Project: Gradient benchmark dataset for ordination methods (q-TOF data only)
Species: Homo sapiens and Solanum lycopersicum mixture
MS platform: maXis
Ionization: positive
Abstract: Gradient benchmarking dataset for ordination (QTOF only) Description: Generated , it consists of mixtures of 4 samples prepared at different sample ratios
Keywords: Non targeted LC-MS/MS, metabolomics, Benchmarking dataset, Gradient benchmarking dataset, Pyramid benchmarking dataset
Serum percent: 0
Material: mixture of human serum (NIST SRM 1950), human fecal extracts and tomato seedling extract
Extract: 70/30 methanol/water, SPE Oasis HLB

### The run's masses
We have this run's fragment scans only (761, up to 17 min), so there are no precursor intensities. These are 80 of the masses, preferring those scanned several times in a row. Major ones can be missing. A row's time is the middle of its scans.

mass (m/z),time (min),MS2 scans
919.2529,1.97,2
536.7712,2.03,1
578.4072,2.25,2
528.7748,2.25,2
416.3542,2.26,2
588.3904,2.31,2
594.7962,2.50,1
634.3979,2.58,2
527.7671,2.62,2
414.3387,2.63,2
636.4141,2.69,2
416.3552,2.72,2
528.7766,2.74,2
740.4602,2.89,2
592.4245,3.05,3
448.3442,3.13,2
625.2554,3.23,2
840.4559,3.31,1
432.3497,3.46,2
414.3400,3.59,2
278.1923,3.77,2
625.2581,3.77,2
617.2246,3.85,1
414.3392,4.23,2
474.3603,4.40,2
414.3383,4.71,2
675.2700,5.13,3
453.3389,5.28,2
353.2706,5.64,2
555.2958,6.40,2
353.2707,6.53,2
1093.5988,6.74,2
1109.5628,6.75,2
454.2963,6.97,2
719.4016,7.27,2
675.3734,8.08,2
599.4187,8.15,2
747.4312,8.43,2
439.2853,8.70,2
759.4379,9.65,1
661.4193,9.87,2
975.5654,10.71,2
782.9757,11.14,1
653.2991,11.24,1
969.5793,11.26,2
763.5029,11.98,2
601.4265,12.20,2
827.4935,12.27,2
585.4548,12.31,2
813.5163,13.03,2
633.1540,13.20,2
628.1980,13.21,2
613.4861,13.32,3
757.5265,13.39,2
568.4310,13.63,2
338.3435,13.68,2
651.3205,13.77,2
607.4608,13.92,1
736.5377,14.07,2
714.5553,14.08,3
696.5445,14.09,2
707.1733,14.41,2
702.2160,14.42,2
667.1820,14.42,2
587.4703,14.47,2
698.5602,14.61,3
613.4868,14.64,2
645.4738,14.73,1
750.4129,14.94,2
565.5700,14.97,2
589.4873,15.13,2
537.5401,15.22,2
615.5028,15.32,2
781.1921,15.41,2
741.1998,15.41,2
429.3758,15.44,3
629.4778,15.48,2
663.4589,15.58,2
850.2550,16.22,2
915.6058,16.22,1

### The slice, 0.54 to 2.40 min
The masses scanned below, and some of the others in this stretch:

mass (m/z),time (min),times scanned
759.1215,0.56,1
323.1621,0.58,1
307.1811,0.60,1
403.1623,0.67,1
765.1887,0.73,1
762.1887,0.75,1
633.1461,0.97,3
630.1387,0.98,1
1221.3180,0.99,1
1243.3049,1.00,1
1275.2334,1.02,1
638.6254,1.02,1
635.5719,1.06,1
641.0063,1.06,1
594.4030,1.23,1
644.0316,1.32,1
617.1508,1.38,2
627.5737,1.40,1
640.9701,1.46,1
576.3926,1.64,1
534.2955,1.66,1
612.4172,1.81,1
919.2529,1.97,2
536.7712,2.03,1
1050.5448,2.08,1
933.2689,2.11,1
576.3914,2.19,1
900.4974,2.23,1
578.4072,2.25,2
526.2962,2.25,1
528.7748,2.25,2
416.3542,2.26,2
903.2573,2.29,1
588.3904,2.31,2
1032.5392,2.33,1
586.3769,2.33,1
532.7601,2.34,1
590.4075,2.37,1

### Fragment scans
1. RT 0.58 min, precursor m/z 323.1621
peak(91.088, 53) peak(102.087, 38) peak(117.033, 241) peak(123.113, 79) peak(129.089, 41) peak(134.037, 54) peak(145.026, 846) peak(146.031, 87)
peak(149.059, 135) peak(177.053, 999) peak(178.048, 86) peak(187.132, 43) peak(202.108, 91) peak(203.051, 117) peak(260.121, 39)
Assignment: Ion C16H23N2O5+, likely [M+H]+ of C16H22N2O5; structure open. Estimated probability 0.96.
Annotated peaks: 202.108 C9H16NO4+ loss of C7H7NO | 187.132 C10H19O3+ loss of C6H4N2O2 | 177.053 C10H9O3+ loss of C6H14N2O2 | 149.059 C9H9O2+ loss of C7H14N2O3 | 117.033 C8H5O+
Candidates for C16H22N2O5 [M+H]+, with the chance of each: 0.12 Feruloyl lysine, COc1cc(C=CC(=O)NCCCCC(N)C(=O)O)ccc1O (in silico) | 0.03 COc1cc(C=CC(=O)NC(CCCCN)C(=O)O)ccc1O (in silico) | 0.85 something else

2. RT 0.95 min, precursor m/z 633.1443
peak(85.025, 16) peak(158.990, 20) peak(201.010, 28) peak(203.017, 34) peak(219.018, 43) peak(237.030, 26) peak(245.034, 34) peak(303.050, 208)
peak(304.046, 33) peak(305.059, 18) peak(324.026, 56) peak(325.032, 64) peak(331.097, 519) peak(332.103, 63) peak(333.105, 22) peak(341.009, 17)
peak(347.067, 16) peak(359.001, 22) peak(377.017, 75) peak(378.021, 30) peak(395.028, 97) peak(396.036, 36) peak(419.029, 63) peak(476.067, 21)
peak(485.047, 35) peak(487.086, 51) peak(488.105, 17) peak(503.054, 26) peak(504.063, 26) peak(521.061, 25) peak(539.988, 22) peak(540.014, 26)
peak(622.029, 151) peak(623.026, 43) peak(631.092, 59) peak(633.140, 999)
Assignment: Tentatively RUTIN, CC1OC(OCC2OC(Oc3c(-c4ccc(O)c(O)c4)oc4cc(O)cc(O)c4c3=O)C(O)C(O)C2O)C(O)C(O)C1O or a related isomer (C27H30O16, [M+Na]+). Estimated probability 0.69.
Annotated peaks: 633.140 C27H30NaO16+ (precursor) | 331.097 C21H15O4+ | 303.050 C15H11O7+ | 203.017 C5H8NaO7+

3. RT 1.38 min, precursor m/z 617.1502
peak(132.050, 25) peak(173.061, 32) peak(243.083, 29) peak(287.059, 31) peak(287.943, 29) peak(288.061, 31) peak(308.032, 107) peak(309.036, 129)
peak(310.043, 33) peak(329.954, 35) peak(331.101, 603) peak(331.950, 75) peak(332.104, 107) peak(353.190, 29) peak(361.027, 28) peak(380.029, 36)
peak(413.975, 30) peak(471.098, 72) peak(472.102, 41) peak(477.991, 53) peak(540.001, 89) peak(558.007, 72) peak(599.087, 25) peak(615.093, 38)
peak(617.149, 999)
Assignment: kaempferol-3-O-rutinoside, CC1OC(OCC2OC(Oc3c(-c4ccc(O)cc4)oc4cc(O)cc(O)c4c3=O)C(O)C(O)C2O)C(O)C(O)C1O or a close isomer (C27H30O15, [M+Na]+). Estimated probability 0.93. Likely class: Flavonoids. A better scan would help confirm this.
Annotated peaks: 617.149 C27H30NaO15+ (precursor) | 309.036 C15H10NaO6+ | 287.059 C8H15O11+ | 243.083 C9H16NaO6+
Candidates for C27H30O15 [M+Na]+, with the chance of each: 0.35 kaempferol-3-O-rutinoside, CC1OC(OCC2OC(Oc3c(-c4ccc(O)cc4)oc4cc(O)cc(O)c4c3=O)C(O)C(O)C2O)C(O)C(O)C1O | 0.11 Kaempferol-7-O-neohesperidoside, CC1OC(OC2C(Oc3cc(O)c4c(=O)c(O)c(-c5ccc(O)cc5)oc4c3)OC(CO)C(O)C2O)C(O)C(O)C1O | 0.06 Datiscetin-3-O-rutinoside, CC1OC(OCC2OC(Oc3c(-c4ccccc4O)oc4cc(O)cc(O)c4c3=O)C(O)C(O)C2O)C(O)C(O)C1O | 0.04 Multiflorin B, CC1OC(Oc2c(-c3ccc(O)cc3)oc3cc(O)cc(O)c3c2=O)C(O)C(O)C1OC1OC(CO)C(O)C(O)C1O | 0.44 something else

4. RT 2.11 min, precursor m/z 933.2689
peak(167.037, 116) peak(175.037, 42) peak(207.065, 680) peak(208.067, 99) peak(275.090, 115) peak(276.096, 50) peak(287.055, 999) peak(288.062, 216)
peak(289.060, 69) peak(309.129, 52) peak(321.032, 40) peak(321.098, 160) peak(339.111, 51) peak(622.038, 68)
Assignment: Composition C43H49O23+; not identified further. Estimated probability 0.98. Likely class: Flavonoids.
Annotated peaks: 321.098 C16H17O7+ | 288.062 C15H12O6+• | 287.055 C15H11O6+ | 275.090 C15H15O5+ | 207.065 C11H11O4+

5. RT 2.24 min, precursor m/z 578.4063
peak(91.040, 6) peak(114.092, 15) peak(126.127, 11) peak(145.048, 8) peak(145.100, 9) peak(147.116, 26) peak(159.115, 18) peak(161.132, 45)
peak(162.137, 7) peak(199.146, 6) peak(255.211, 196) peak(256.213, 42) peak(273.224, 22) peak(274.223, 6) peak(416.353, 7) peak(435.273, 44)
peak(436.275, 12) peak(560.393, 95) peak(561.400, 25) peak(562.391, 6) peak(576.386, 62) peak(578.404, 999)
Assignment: [M+H]+ of C33H55NO7; probably CC1CCC2(NC1)OC1CC3C4CCC5CC(OC6OC(CO)C(O)C(O)C6O)CCC5(C)C4CCC3(C)C1C2C or a near isomer. Estimated probability 0.71.
Annotated peaks: 578.404 C33H56NO7+ (precursor) | 561.400 C33H55NO6+• | 560.393 C33H54NO6+ loss of H2O | 435.273 C25H39O6+ loss of C8H17NO | 255.211 C19H27+ | 161.132 C12H17+ | 147.116 C11H15+ | 145.100 C11H13+ | 126.127 C8H16N+ | 114.092 C6H12NO+

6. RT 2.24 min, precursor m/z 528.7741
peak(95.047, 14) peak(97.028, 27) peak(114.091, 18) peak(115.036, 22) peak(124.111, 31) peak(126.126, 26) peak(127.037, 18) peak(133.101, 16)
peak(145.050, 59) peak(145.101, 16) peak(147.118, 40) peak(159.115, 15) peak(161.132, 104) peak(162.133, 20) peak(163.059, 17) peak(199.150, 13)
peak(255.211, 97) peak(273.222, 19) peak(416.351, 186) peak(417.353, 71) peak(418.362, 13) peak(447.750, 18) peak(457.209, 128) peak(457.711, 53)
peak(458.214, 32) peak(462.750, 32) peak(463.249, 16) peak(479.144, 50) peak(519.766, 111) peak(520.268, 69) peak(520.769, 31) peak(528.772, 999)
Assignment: Small ions: 161.132 C12H17+, 145.101 C11H13+, 133.101 C10H13+, 114.091 C6H12NO+.

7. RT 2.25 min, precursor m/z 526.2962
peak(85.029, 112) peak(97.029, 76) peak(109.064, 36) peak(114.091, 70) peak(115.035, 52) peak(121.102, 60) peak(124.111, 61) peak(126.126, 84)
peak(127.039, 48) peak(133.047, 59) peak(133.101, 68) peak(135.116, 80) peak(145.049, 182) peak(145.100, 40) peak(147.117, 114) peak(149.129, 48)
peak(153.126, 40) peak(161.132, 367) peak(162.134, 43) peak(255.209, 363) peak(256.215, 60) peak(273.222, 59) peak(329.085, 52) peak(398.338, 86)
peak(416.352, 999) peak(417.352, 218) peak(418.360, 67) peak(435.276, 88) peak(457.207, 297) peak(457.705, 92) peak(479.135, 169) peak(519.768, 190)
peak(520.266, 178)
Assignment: Small ions: 161.132 C12H17+, 147.117 C11H15+, 135.116 C10H15+, 133.101 C10H13+, 121.102 C9H13+, 97.029 C5H5O2+, 85.029 C4H5O2+.

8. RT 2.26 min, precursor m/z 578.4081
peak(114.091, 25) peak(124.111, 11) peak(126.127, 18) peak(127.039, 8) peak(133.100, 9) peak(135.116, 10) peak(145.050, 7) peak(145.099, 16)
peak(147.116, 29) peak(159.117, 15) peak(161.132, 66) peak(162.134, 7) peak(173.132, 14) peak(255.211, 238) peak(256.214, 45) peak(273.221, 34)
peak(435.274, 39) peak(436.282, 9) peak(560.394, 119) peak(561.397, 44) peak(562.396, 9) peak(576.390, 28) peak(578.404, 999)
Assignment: [M+H]+ of C33H55NO7; probably CC1CCC2(NC1)OC1CC3C4CCC5CC(OC6OC(CO)C(O)C(O)C6O)CCC5(C)C4CCC3(C)C1C2C or a near isomer. Estimated probability 0.71. Likely class: Steroids and steroid derivatives.
Annotated peaks: 578.404 C33H56NO7+ (precursor) | 560.394 C33H54NO6+ loss of H2O | 435.274 C25H39O6+ loss of C8H17NO | 273.221 C19H29O+ | 255.211 C19H27+ | 173.132 C13H17+ | 161.132 C12H17+ | 159.117 C12H15+ | 147.116 C11H15+ | 135.116 C10H15+ | 126.127 C8H16N+ | 124.111 C8H14N+ | 114.091 C6H12NO+

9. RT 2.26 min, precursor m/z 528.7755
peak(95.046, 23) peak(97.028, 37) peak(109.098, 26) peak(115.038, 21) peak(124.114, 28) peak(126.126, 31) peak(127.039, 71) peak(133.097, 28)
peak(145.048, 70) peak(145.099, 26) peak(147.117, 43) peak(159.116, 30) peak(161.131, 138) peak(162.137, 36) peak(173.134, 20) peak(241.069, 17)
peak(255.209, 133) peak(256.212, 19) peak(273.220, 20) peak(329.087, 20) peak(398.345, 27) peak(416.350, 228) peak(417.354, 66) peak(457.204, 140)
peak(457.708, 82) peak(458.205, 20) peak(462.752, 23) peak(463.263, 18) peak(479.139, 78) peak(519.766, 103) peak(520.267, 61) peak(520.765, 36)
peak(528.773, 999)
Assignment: Small ions: 161.131 C12H17+, 159.116 C12H15+, 147.117 C11H15+, 127.039 C6H7O3+, 126.126 C8H16N+, 115.038 C5H7O3+.

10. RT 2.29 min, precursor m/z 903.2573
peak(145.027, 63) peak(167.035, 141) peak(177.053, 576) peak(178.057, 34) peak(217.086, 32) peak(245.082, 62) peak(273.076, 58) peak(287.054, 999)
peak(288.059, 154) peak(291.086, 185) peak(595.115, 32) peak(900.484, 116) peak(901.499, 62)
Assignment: Ion C42H47O22+, likely [M+H]+ of C42H46O22; structure open. Estimated probability 0.94. Likely class: Flavonoids.
Annotated peaks: 291.086 C15H15O6+ | 287.054 C15H11O6+ | 273.076 C15H13O5+ | 177.053 C10H9O3+ | 145.027 C9H5O2+
Candidates for C42H46O22 [M+H]+, with the chance of each: 0.21 COc1cc(C=CC(=O)OCC2(O)COC(OC3C(Oc4c(-c5ccc(O)cc5)oc5cc(O)cc(O)c5c4=O)OC(COC4OC(C)C(O)C(O)C4O)C(O)C3O)C2O)ccc1O (in silico) | 0.79 something else

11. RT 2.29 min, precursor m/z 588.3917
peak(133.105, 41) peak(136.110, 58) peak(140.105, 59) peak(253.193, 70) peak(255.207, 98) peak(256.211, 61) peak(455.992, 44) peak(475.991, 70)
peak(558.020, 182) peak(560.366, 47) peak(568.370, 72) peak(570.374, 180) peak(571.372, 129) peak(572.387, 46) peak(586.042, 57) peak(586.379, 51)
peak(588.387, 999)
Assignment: Best ion formula, uncertain: C34H54NO7+.

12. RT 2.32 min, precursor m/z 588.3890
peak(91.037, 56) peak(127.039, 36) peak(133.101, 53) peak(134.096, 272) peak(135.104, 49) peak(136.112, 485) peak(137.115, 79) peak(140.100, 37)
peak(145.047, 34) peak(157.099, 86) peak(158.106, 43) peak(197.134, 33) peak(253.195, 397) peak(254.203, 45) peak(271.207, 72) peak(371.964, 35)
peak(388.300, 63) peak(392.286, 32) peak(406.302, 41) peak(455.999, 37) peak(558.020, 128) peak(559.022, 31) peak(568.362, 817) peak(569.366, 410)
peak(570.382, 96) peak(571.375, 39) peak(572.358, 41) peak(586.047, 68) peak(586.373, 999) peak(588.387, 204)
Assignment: Small ions: 136.112 C9H14N+, 134.096 C9H12N+, 133.101 C10H13+.

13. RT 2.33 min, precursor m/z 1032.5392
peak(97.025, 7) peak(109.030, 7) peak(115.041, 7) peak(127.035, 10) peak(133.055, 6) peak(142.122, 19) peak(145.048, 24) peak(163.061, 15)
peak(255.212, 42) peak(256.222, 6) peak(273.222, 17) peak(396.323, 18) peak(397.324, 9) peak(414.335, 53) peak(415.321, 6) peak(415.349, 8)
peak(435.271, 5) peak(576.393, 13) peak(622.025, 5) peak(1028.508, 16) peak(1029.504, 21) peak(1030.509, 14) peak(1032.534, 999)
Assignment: Composition C50H82NO21+; not identified further. A better scan would help confirm this.

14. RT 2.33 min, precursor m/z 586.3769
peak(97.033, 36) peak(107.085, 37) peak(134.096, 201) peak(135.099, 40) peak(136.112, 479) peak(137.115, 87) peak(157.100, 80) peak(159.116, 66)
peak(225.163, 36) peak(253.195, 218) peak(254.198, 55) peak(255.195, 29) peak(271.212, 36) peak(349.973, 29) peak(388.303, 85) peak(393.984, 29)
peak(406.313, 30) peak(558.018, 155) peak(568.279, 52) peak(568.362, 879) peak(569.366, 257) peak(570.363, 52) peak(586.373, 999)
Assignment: Composition C34H52NO7+; not identified further. Estimated probability 0.91.
Annotated peaks: 586.373 C34H52NO7+ (precursor) | 568.362 C34H50NO6+ loss of H2O | 388.303 C21H42NO5+ loss of C13H10O2 | 253.195 C19H25+ | 225.163 C17H21+ | 159.116 C12H15+ | 157.100 C12H13+ | 136.112 C9H14N+ | 134.096 C9H12N+ | 107.085 C8H11+

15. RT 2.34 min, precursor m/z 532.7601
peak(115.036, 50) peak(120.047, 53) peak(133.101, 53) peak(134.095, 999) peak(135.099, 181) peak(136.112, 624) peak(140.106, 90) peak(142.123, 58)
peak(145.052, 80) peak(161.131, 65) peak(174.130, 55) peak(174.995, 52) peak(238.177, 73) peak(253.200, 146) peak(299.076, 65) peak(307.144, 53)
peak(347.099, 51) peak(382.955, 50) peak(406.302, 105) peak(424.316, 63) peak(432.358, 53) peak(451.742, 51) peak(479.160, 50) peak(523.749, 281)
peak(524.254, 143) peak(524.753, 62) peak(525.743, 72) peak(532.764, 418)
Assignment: Small ions: 161.131 C12H17+, 136.112 C9H14N+, 133.101 C10H13+.

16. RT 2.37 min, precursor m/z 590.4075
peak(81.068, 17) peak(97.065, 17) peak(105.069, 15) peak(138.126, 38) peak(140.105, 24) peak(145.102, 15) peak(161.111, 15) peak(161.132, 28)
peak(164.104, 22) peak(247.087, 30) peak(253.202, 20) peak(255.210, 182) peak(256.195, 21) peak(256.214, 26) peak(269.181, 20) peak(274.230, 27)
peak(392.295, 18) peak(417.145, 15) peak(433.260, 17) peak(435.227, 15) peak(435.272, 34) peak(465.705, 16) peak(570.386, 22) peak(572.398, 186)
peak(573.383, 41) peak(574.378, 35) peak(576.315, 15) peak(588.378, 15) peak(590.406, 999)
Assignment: Best ion formula, uncertain: C34H56NO7+. A better scan would help confirm this.

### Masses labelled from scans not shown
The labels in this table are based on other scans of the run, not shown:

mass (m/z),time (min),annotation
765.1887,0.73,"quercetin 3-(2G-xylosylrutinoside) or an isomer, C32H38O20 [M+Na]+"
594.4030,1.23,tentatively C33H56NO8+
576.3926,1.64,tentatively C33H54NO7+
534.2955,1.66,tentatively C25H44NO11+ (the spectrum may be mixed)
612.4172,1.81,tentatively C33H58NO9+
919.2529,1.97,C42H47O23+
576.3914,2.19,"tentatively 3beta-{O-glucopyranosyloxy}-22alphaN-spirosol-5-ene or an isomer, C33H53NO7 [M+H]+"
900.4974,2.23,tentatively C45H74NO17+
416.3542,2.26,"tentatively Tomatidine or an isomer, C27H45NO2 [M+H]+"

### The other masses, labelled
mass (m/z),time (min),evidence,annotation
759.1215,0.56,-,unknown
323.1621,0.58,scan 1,probably C16H22N2O5 [M+H]+
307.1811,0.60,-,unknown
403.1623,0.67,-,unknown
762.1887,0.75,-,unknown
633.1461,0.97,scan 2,"tentatively RUTIN or an isomer, C27H30O16 [M+Na]+"
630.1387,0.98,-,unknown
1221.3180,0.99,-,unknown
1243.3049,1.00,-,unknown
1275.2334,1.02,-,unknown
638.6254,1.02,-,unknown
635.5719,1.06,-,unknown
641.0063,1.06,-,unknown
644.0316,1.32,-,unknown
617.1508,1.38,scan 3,"likely kaempferol-3-O-rutinoside or an isomer, C27H30O15 [M+Na]+"
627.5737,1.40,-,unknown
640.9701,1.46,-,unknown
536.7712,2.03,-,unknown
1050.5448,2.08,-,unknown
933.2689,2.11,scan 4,C43H49O23+
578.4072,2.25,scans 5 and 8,"likely CC1CCC2(NC1)OC1CC3C4CCC5CC(OC6OC(CO)C(O)C(O)C6O)CCC5(C)C4CCC3(C)C1C2C or an isomer, C33H55NO7 [M+H]+"
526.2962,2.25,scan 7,unknown
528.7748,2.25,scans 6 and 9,unknown
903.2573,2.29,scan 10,probably C42H46O22 [M+H]+
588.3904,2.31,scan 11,tentatively C34H54NO7+
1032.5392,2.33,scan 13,probably C50H82NO21+
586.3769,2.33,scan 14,C34H52NO7+
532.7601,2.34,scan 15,unknown
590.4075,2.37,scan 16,tentatively C34H56NO7+